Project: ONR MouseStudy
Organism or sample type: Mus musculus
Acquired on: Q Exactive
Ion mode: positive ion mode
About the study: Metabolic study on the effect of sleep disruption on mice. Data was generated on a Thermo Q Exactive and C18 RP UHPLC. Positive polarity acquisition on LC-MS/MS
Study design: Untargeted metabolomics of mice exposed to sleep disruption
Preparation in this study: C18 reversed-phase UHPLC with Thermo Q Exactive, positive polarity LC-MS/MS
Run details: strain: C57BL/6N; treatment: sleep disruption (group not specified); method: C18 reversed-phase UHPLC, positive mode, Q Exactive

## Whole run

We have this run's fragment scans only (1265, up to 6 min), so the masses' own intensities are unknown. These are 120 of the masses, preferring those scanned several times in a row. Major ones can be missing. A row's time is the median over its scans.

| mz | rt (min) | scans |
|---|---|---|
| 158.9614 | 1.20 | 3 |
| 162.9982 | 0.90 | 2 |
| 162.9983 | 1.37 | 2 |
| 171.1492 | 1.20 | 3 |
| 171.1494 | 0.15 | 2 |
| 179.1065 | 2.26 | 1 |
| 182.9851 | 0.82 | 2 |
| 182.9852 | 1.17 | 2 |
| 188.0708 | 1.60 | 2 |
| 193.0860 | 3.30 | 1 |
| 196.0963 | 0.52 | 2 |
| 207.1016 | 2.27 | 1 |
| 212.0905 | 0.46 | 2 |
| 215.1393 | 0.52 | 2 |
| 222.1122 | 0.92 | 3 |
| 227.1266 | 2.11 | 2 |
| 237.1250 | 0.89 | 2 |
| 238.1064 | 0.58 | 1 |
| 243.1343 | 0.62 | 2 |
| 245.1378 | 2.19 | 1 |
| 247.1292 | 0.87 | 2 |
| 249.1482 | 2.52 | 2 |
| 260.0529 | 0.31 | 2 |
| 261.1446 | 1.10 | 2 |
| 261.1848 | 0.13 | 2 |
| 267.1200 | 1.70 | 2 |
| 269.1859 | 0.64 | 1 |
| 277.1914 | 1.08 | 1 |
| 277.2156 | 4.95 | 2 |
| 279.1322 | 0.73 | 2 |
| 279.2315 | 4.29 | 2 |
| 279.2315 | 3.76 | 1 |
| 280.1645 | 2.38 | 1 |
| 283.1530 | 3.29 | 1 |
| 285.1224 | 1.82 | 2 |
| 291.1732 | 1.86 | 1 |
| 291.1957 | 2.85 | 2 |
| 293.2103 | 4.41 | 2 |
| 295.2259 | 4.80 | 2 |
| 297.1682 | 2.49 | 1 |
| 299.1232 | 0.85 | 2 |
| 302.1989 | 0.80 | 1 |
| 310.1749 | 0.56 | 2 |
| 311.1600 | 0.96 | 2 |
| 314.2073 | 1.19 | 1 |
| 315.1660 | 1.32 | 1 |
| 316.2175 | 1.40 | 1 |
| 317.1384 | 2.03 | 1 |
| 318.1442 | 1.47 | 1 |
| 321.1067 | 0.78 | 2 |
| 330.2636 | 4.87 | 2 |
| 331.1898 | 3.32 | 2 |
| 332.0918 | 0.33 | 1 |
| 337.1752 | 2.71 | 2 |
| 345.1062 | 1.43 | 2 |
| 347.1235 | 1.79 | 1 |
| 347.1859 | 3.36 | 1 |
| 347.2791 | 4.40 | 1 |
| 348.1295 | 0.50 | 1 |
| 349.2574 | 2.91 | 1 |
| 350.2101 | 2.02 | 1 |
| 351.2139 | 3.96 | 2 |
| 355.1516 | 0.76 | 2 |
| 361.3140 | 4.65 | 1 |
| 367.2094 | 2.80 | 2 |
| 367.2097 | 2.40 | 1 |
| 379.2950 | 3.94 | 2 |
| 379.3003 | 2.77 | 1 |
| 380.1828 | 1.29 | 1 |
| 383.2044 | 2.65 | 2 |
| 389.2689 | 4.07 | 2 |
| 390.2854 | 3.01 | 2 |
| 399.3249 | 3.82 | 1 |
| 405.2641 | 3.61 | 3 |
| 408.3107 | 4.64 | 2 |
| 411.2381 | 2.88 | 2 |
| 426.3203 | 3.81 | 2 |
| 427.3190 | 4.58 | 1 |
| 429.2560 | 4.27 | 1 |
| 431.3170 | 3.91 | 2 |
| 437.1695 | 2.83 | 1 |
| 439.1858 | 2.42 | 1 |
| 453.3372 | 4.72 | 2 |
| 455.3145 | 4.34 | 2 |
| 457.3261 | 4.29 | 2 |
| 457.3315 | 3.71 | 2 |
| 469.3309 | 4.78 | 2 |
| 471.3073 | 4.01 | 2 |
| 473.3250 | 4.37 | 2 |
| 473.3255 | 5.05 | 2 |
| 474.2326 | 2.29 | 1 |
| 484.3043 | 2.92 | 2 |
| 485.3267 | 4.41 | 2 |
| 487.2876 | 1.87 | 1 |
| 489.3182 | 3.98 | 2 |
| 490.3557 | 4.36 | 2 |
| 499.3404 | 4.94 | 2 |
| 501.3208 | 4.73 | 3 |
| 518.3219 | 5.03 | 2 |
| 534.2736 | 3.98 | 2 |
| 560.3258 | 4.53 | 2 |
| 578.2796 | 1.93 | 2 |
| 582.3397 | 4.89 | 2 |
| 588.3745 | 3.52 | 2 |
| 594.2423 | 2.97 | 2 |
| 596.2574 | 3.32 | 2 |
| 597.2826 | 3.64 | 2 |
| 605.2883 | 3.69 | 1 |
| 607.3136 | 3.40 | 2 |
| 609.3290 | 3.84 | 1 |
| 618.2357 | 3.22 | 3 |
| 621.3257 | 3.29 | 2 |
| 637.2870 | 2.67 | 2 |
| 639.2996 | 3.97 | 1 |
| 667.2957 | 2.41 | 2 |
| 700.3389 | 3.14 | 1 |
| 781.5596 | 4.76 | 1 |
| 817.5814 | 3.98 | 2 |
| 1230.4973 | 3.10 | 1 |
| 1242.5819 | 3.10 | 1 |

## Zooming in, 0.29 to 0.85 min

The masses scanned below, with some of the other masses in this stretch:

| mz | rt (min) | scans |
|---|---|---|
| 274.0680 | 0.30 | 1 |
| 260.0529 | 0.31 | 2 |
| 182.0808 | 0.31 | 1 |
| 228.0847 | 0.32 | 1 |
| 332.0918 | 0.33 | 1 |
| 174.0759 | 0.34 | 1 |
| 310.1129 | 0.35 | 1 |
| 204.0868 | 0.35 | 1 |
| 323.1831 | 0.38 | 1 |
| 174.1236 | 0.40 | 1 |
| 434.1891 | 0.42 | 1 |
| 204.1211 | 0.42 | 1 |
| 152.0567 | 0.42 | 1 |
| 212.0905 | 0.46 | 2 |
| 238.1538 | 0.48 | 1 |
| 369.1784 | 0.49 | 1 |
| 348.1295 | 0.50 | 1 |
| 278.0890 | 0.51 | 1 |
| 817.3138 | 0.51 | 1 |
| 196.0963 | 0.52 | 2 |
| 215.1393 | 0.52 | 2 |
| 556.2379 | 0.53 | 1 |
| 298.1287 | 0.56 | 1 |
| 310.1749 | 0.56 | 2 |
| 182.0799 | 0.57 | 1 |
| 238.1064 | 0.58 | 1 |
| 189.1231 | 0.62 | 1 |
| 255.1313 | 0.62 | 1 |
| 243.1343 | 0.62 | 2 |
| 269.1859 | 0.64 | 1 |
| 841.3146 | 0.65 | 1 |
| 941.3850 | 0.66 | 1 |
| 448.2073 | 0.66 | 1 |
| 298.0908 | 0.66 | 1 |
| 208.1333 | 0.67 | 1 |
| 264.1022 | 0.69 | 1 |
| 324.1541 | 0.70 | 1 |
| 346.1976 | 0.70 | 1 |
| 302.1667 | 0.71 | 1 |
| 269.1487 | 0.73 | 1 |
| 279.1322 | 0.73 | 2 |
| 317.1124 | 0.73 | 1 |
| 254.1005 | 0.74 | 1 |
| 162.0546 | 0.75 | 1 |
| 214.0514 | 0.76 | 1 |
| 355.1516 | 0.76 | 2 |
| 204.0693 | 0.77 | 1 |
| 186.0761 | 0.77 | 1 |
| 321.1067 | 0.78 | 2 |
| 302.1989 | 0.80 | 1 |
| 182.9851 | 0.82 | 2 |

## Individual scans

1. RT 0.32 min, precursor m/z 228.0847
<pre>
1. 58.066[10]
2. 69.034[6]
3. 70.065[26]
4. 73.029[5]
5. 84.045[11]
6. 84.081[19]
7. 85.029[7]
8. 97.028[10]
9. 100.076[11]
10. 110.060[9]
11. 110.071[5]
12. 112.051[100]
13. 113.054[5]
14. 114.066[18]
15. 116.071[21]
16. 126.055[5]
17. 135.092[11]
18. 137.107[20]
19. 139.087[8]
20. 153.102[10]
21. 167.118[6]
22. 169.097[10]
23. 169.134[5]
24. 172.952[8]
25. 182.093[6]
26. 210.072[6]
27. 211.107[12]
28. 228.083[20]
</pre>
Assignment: Formula candidates: C10H14NO5+, score 0.52. Top candidate: [M+H]+ of C10H13NO5. Assuming C10H14NO5+: fragments: 126.055 C6H8NO2+, 116.071 C5H10NO2+, 110.060 C6H8NO+, 100.076 C5H10NO+, 97.028 C5H5O2+, 85.029 C4H5O2+, 84.081 C5H10N+, 84.045 C4H6NO+, 73.029 C3H5O2+, 70.065 C4H8N+, 69.034 C4H5O+, 58.066 C3H8N+.

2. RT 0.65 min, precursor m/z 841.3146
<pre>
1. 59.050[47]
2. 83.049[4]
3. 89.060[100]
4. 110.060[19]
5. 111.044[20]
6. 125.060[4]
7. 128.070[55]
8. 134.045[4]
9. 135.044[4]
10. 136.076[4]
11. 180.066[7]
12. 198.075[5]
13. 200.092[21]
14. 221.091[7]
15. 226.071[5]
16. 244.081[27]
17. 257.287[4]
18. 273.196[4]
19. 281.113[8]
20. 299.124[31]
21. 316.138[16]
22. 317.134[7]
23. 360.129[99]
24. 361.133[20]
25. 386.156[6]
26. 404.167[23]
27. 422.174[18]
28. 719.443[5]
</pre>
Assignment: Fragments with one fitting formula: 89.060 C4H9O2+, 59.050 C3H7O+. Commonly read as 89.060 (polyethylene glycol unit), though other structures fit.

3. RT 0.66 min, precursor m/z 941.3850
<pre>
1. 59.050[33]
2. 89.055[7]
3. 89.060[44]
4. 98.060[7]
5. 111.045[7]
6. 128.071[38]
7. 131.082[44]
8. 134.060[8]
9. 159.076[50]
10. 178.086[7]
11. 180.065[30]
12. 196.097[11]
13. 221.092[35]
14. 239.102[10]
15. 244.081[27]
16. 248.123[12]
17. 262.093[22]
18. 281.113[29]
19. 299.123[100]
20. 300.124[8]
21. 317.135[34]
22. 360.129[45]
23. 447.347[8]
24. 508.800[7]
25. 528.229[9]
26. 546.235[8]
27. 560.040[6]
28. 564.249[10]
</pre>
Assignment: Fragments with one fitting formula: 89.060 C4H9O2+, 59.050 C3H7O+. Commonly read as 89.060 (polyethylene glycol unit), though other structures fit.

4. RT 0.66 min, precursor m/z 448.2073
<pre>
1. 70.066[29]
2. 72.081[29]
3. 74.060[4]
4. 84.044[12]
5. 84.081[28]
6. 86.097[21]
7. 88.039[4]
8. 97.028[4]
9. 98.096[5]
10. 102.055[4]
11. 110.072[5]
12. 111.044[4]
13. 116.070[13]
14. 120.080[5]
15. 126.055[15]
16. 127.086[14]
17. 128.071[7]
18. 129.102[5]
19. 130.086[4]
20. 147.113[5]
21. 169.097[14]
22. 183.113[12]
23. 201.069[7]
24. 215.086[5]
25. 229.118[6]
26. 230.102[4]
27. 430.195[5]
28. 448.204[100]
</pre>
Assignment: Formula candidates: C22H30N3O7+, score 0.56. Top candidate: [M+H]+ of C22H29N3O7. Assuming C22H30N3O7+: assigned product ions: 430.195 C22H28N3O6+, 230.102 C10H16NO5+, 229.118 C10H17N2O4+, 201.069 C16H9+, 183.113 C9H15N2O2+, 169.097 C8H13N2O2+, 147.113 C6H15N2O2+, 130.086 C6H12NO2+, 129.102 C6H13N2O+, 128.071 C6H10NO2+, 127.086 C6H11N2O+, 126.055 C6H8NO2+, 120.080 C8H10N+, 116.070 C5H10NO2+, 111.044 C6H7O2+, 110.072 C5H8N3+, 102.055 C4H8NO2+, 98.096 C6H12N+, 97.028 C5H5O2+, 88.039 C3H6NO2+, 86.097 C5H12N+, 84.081 C5H10N+, 84.044 C4H6NO+, 74.060 C3H8NO+, 72.081 C4H10N+, 70.066 C4H8N+. Precursor loses H2O to 430.195.

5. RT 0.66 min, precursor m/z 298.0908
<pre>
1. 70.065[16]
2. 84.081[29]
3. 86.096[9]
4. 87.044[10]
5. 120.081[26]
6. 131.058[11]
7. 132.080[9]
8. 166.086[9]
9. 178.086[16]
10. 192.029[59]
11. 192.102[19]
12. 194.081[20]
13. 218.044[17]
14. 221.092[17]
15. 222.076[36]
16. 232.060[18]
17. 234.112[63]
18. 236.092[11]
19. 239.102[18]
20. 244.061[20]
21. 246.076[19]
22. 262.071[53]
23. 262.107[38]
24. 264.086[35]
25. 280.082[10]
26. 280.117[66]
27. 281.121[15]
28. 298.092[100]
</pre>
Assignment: C13H16NO7+; most likely C13H15NO7 as [M+H]+. No structure assigned. This scan alone may not settle the call.
Peak assignments:
  298.092 C13H16NO7+ (precursor)
  280.082 C13H14NO6+ (H2O lost)
  262.071 C13H12NO5+ (2 H2O lost)
  244.061 C13H10NO4+ (3 H2O lost)
  236.092 C12H14NO4+ (CH2O3 lost)
  232.060 C12H10NO4+
  222.076 C11H12NO4+ (C2H4O3 lost)
  218.044 C11H8NO4+
  194.081 C10H12NO3+
  192.102 C11H14NO2+
  192.029 C9H6NO4+
  178.086 C10H12NO2+
  166.086 C9H12NO2+
  132.080 C9H10N+
  120.081 C8H10N+
  87.044 C4H7O2+
  86.096 C5H12N+
  84.081 C5H10N+
  70.065 C4H8N+

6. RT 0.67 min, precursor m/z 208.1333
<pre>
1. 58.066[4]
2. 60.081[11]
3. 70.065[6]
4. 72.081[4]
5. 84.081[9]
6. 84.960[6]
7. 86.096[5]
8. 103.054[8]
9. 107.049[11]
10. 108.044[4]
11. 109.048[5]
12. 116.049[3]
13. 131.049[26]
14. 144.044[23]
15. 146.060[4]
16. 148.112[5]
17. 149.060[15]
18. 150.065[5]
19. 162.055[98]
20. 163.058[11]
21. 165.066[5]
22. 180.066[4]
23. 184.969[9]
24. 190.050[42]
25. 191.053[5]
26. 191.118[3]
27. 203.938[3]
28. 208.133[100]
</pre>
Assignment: Ion formula C12H18NO2+; adduct and structure open. This scan alone may not settle the call.

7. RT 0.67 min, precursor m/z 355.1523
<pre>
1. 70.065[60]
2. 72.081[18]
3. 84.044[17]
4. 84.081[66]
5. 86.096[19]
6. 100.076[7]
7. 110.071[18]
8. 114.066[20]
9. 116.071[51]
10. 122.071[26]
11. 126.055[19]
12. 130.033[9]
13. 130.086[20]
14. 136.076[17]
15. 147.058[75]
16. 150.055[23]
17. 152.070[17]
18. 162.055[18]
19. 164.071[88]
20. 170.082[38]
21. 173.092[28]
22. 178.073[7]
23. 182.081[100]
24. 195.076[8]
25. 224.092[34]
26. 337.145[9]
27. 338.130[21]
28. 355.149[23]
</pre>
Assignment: Tentative composition C16H23N2O7+. This scan alone may not settle the call.
Peak assignments:
  355.149 C16H23N2O7+ (precursor)
  224.092 C11H14NO4+
  195.076 C9H11N2O3+
  182.081 C9H12NO3+
  173.092 C7H13N2O3+
  170.082 C8H12NO3+
  164.071 C9H10NO2+
  162.055 C9H8NO2+
  152.070 C8H10NO2+
  150.055 C8H8NO2+
  136.076 C8H10NO+
  130.086 C6H12NO2+
  126.055 C6H8NO2+
  116.071 C5H10NO2+
  100.076 C5H10NO+
  86.096 C5H12N+
  84.081 C5H10N+
  84.044 C4H6NO+
  72.081 C4H10N+
  70.065 C4H8N+

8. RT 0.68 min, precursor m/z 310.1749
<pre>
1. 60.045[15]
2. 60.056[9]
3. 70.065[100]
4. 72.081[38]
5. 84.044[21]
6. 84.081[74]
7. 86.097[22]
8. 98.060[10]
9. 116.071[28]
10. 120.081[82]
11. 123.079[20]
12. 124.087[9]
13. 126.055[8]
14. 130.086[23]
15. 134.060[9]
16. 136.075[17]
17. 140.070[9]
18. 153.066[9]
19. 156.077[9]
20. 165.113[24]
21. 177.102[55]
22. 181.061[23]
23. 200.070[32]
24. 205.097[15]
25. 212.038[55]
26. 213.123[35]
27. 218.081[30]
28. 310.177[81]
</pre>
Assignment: Tentatively Pro-Pro-Pro, O=C(O)C1CCCN1C(=O)C1CCCN1C(=O)C1CCCN1 or a related isomer (C15H23N3O4, [M+H]+).
Peak assignments:
  310.177 C15H24N3O4+ (precursor)
  218.081 C12H12NO3+
  213.123 C10H17N2O3+ (C5H7NO lost)
  205.097 C11H13N2O2+
  200.070 C12H10NO2+
  181.061 C8H9N2O3+
  177.102 C10H13N2O+
  156.077 C6H10N3O2+
  153.066 C7H9N2O2+
  140.070 C7H10NO2+
  136.075 C8H10NO+
  134.060 C8H8NO+
  130.086 C6H12NO2+
  126.055 C6H8NO2+
  124.087 C6H10N3+
  120.081 C8H10N+
  116.071 C5H10NO2+
  98.060 C5H8NO+
  86.097 C5H12N+
  84.081 C5H10N+
  84.044 C4H6NO+
  72.081 C4H10N+
  70.065 C4H8N+
  60.045 C2H6NO+

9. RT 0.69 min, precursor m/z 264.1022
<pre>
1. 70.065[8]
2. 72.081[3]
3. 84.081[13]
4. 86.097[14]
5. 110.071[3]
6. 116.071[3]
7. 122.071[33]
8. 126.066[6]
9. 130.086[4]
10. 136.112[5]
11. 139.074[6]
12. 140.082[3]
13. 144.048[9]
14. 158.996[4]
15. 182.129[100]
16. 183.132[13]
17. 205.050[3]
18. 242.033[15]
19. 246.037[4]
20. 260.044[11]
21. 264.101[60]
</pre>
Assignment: Fragments with one fitting formula: 86.097 C5H12N+, 84.081 C5H10N+, 70.065 C4H8N+.

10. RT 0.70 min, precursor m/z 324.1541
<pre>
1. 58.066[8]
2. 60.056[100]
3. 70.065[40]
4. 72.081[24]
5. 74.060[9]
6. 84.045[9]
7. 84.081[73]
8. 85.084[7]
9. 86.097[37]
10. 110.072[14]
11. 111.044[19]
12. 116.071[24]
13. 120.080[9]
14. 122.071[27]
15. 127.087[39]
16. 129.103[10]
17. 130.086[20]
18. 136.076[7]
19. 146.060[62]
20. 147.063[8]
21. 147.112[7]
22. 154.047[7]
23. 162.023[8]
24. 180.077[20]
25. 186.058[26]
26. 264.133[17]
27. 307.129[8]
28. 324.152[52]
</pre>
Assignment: C15H22N3O5+; most likely C15H21N3O5 as [M+H]+. No structure assigned. This scan alone may not settle the call.
Peak assignments:
  324.152 C15H22N3O5+ (precursor)
  307.129 C15H19N2O5+ (NH3 lost)
  264.133 C13H18N3O3+ (C2H4O2 lost)
  180.077 C8H10N3O2+
  147.112 C6H15N2O2+
  146.060 C9H8NO+
  136.076 C8H10NO+
  130.086 C6H12NO2+
  129.103 C6H13N2O+
  127.087 C6H11N2O+
  122.071 C6H8N3+
  120.080 C8H10N+
  116.071 C5H10NO2+
  111.044 C6H7O2+
  110.072 C5H8N3+
  86.097 C5H12N+
  84.081 C5H10N+
  84.045 C4H6NO+
  74.060 C3H8NO+
  72.081 C4H10N+
  70.065 C4H8N+
  58.066 C3H8N+

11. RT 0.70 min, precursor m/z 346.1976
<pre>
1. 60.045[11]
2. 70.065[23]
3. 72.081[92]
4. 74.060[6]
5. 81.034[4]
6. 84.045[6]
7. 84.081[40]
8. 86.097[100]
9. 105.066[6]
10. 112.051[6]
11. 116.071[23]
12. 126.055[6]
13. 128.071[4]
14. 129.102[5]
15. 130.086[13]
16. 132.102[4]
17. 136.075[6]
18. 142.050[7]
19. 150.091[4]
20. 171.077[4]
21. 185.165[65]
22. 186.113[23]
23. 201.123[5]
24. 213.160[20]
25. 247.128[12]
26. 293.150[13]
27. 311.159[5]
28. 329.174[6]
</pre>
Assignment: C15H28N3O6+; most likely C15H27N3O6 as [M+H]+. No structure assigned. Class: Polypeptides.
Chance of each structure for C15H27N3O6 [M+H]+:
  Val-Leu-Asp, CC(C)CC(NC(=O)C(N)C(C)C)C(=O)NC(CC(=O)O)C(=O)O: 0.11
  Val-Ile-Asp, CCC(C)C(NC(=O)C(N)C(C)C)C(=O)NC(CC(=O)O)C(=O)O: 0.05
  Leu-Val-Asp, CC(C)CC(N)C(=O)NC(C(=O)NC(CC(=O)O)C(=O)O)C(C)C: 0.03
  something else: 0.81
Peak assignments:
  311.159 C15H23N2O5+ (H2O + NH3 lost)
  293.150 C15H21N2O4+ (2 H2O + NH3 lost)
  247.128 C10H19N2O5+ (C5H9NO lost)
  213.160 C11H21N2O2+
  201.123 C9H17N2O3+
  186.113 C9H16NO3+
  185.165 C10H21N2O+
  171.077 C7H11N2O3+
  142.050 C6H8NO3+
  136.075 C8H10NO+
  132.102 C6H14NO2+
  130.086 C6H12NO2+
  129.102 C6H13N2O+
  128.071 C6H10NO2+
  126.055 C6H8NO2+
  116.071 C5H10NO2+
  112.051 C4H6N3O+
  105.066 C3H9N2O2+
  86.097 C5H12N+
  84.081 C5H10N+
  84.045 C4H6NO+
  81.034 C5H5O+
  74.060 C3H8NO+
  72.081 C4H10N+
  70.065 C4H8N+
  60.045 C2H6NO+

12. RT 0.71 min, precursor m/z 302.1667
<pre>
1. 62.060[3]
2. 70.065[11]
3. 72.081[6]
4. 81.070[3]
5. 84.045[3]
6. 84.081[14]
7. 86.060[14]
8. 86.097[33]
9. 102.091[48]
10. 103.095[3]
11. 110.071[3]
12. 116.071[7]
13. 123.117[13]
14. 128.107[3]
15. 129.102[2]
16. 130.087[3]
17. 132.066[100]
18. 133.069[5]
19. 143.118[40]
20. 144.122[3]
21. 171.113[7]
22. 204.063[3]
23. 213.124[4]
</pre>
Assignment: Fragments with one fitting formula: 132.066 C5H10NO3+, 123.117 C9H15+, 116.071 C5H10NO2+, 86.097 C5H12N+, 86.060 C4H8NO+, 84.081 C5H10N+, 72.081 C4H10N+, 70.065 C4H8N+. Commonly read as 86.097 (leucine or isoleucine immonium), though other structures fit.

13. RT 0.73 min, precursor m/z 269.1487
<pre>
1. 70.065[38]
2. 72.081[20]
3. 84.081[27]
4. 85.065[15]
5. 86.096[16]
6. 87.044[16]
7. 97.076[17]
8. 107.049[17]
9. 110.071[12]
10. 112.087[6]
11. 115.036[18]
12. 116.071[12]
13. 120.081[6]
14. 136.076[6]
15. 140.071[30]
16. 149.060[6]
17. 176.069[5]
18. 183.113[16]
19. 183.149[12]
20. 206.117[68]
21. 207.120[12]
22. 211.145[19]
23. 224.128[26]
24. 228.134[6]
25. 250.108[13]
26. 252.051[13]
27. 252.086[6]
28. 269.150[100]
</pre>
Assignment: C13H21N2O4+; most likely C13H20N2O4 as [M+H]+. No structure assigned.
Chance of each structure for C13H20N2O4 [M+H]+:
  NCCCCNC(Cc1ccc(O)c(O)c1)C(=O)O (in silico): 0.17
  C#CC1CCOC1C(=O)NCCCCC(N)C(=O)O: 0.05
  something else: 0.78
Peak assignments:
  269.150 C13H21N2O4+ (precursor)
  224.128 C12H18NO3+ (CH3NO lost)
  211.145 C11H19N2O2+ (C2H2O2 lost)
  206.117 C12H16NO2+ (CH5NO2 lost)
  183.149 C10H19N2O+ (C3H2O3 lost)
  183.113 C9H15N2O2+ (C4H6O2 lost)
  176.069 C10H10NO2+
  149.060 C9H9O2+
  140.071 C7H10NO2+
  136.076 C8H10NO+
  120.081 C8H10N+
  116.071 C5H10NO2+
  107.049 C7H7O+
  97.076 C5H9N2+
  87.044 C4H7O2+
  86.096 C5H12N+
  85.065 C5H9O+
  84.081 C5H10N+
  72.081 C4H10N+
  70.065 C4H8N+

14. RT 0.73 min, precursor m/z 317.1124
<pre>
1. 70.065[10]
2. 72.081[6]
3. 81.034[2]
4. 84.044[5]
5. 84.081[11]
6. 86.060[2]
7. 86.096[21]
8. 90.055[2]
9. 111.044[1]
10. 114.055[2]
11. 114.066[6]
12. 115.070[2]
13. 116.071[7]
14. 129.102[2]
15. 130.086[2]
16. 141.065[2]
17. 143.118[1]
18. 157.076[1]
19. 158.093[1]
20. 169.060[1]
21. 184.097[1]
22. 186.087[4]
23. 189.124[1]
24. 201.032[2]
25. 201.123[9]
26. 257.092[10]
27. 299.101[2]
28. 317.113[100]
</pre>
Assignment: Precursor loses C2H4O2 to 257.092. Fragments with one fitting formula: 141.065 C6H9N2O2+, 116.071 C5H10NO2+, 114.055 C5H8NO2+, 90.055 C3H8NO2+, 86.096 C5H12N+, 86.060 C4H8NO+, 84.081 C5H10N+, 84.044 C4H6NO+, 72.081 C4H10N+, 70.065 C4H8N+. Commonly read as 86.096 (leucine or isoleucine immonium), 84.081 (lysine or pipecolate immonium), 84.044 (glutamate or glutamine fragment), though other structures fit.

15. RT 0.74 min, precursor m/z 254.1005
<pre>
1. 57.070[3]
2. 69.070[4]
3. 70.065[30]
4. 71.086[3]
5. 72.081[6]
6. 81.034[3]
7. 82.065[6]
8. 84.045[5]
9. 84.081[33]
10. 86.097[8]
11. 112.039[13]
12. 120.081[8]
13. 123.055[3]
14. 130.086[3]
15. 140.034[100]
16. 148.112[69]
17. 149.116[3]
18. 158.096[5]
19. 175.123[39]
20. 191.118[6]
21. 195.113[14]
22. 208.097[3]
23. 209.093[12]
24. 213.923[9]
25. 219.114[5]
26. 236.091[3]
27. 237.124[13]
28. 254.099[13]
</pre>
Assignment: C12H16NO5+; most likely C12H15NO5 as [M+H]+. No structure assigned.
Peak assignments:
  158.096 C11H12N+ (CH4O5 lost)
  148.112 C10H14N+
  140.034 C6H6NO3+
  120.081 C8H10N+
  112.039 C5H6NO2+
  86.097 C5H12N+
  84.081 C5H10N+
  84.045 C4H6NO+
  82.065 C5H8N+
  72.081 C4H10N+
  70.065 C4H8N+

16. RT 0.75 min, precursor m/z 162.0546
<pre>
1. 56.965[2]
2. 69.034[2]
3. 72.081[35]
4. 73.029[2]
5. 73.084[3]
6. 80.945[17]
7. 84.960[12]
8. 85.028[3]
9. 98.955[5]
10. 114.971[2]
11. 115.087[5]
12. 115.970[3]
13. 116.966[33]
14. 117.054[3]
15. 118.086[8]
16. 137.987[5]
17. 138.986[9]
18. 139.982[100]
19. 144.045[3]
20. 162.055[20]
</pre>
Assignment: Ion formula C9H8NO2+; adduct and structure open. This scan alone may not settle the call. Some main peaks are unassigned, so the spectrum may be mixed.

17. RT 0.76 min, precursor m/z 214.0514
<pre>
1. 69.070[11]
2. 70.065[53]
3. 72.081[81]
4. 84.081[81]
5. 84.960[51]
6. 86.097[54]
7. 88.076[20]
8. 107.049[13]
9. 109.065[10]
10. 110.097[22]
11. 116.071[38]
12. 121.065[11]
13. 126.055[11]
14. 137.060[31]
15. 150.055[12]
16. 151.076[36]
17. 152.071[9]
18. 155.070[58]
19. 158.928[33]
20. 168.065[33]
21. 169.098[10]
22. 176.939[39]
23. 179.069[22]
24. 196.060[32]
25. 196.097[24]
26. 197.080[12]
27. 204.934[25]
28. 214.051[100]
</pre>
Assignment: C7H13NNaO3S+; most likely C7H13NO3S as [M+Na]+. No structure assigned. Another ion of the same compound would help confirm this.
Peak assignments:
  214.051 C7H13NNaO3S+ (precursor)
  126.055 C6H8NO2+
  116.071 C5H10NO2+ (C2H3NaOS lost)
  110.097 C7H12N+
  109.065 C7H9O+
  107.049 C7H7O+
  88.076 C4H10NO+
  86.097 C5H12N+
  84.081 C5H10N+
  72.081 C4H10N+
  70.065 C4H8N+
  69.070 C5H9+

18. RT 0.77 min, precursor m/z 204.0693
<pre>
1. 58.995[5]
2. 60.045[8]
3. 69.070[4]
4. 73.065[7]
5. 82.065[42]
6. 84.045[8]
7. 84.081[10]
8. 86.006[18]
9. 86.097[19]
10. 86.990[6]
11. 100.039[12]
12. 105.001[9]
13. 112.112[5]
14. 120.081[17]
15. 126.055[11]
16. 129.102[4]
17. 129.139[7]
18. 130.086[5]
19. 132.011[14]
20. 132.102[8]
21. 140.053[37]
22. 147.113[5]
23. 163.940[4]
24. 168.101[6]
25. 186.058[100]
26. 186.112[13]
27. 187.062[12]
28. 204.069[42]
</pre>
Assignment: C8H14NO3S+; most likely C8H13NO3S as [M+H]+. No structure assigned. Class: Carboxylic acids and derivatives.
Peak assignments:
  204.069 C8H14NO3S+ (precursor)
  186.058 C8H12NO2S+ (H2O lost)
  140.053 C7H10NS+ (CH2O2 + H2O lost)
  132.102 C6H14NO2+ (C2OS lost)
  132.011 C4H6NO2S+ (C4H8O lost)
  130.086 C6H12NO2+ (C2H2OS lost)
  126.055 C6H8NO2+ (C2H6OS lost)
  120.081 C8H10N+
  112.112 C7H14N+ (CO3S lost)
  105.001 C3H5O2S+ (C5H9NO lost)
  100.039 C4H6NO2+
  86.990 C3H3OS+
  86.097 C5H12N+
  86.006 C3H4NS+
  84.081 C5H10N+
  84.045 C4H6NO+
  82.065 C5H8N+
  73.065 C4H9O+
  60.045 C2H6NO+
  58.995 C2H3S+

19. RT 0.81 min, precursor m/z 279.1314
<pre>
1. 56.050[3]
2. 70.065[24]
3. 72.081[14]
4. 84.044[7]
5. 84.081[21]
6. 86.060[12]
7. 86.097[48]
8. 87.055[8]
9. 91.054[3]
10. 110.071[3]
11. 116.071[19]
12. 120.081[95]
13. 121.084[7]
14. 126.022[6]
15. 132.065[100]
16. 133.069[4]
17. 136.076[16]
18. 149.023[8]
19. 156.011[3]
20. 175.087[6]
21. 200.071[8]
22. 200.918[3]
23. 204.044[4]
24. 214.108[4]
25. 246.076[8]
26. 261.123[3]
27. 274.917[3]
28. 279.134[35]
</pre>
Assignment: Tentatively NC(Cc1ccccc1)C(=O)N1CC(O)CC1C(=O)O or a related isomer (C14H18N2O4, [M+H]+). Class: Carboxylic acids and derivatives.
Chance of each structure for C14H18N2O4 [M+H]+:
  NC(Cc1ccccc1)C(=O)N1CC(O)CC1C(=O)O: 0.39
  something else: 0.61
Peak assignments:
  279.134 C14H19N2O4+ (precursor)
  200.071 C12H10NO2+
  175.087 C10H11N2O+
  149.023 C8H5O3+
  136.076 C8H10NO+
  132.065 C5H10NO3+
  120.081 C8H10N+
  116.071 C5H10NO2+
  87.055 C3H7N2O+
  86.097 C5H12N+
  86.060 C4H8NO+
  84.081 C5H10N+
  84.044 C4H6NO+
  72.081 C4H10N+
  70.065 C4H8N+

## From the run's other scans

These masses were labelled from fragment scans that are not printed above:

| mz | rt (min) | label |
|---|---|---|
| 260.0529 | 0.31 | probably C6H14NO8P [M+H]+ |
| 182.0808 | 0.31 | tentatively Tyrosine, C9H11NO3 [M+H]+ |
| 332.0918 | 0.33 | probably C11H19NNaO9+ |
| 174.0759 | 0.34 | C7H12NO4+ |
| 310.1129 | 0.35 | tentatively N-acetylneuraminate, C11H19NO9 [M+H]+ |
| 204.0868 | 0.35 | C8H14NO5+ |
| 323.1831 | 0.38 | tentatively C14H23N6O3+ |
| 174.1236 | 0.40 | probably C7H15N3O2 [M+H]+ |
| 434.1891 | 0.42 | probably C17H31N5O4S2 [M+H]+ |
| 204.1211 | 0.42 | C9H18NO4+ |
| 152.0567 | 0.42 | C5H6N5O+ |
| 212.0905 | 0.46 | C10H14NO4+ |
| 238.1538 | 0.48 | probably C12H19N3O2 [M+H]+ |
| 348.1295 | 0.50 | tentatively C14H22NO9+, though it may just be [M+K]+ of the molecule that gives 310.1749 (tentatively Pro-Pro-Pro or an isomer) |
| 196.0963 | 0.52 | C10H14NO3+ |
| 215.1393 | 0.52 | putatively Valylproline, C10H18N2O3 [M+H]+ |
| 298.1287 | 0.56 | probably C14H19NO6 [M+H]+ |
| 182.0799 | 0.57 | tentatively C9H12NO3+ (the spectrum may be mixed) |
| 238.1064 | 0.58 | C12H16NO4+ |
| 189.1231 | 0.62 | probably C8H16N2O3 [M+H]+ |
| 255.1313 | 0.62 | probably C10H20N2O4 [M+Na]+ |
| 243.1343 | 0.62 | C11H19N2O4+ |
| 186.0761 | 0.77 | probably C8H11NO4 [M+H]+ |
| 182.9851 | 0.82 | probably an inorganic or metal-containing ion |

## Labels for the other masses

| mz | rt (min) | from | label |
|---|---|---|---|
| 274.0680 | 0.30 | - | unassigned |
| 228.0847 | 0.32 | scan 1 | unassigned |
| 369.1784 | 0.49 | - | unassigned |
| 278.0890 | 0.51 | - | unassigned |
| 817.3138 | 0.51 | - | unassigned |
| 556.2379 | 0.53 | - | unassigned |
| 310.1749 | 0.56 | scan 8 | tentatively Pro-Pro-Pro or an isomer, C15H23N3O4 [M+H]+ |
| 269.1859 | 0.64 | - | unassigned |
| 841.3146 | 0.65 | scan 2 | unassigned |
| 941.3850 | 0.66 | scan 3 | unassigned |
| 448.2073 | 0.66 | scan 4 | unassigned |
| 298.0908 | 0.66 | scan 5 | probably C13H15NO7 [M+H]+ |
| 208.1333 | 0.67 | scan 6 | probably C12H18NO2+ |
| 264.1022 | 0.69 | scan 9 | unassigned |
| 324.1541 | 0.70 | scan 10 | probably C15H21N3O5 [M+H]+ |
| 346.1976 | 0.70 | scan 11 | probably C15H27N3O6 [M+H]+ |
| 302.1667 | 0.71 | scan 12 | unassigned |
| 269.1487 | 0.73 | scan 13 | probably C13H20N2O4 [M+H]+ |
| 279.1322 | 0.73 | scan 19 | tentatively NC(Cc1ccccc1)C(=O)N1CC(O)CC1C(=O)O or an isomer, C14H18N2O4 [M+H]+ |
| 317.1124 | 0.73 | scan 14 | unassigned |
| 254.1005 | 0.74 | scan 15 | probably C12H15NO5 [M+H]+ |
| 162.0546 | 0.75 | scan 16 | probably C9H8NO2+ (the spectrum may be mixed) |
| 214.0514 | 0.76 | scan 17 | probably C7H13NO3S [M+Na]+ |
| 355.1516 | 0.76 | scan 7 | tentatively C16H23N2O7+ |
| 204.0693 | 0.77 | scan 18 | probably C8H13NO3S [M+H]+ |
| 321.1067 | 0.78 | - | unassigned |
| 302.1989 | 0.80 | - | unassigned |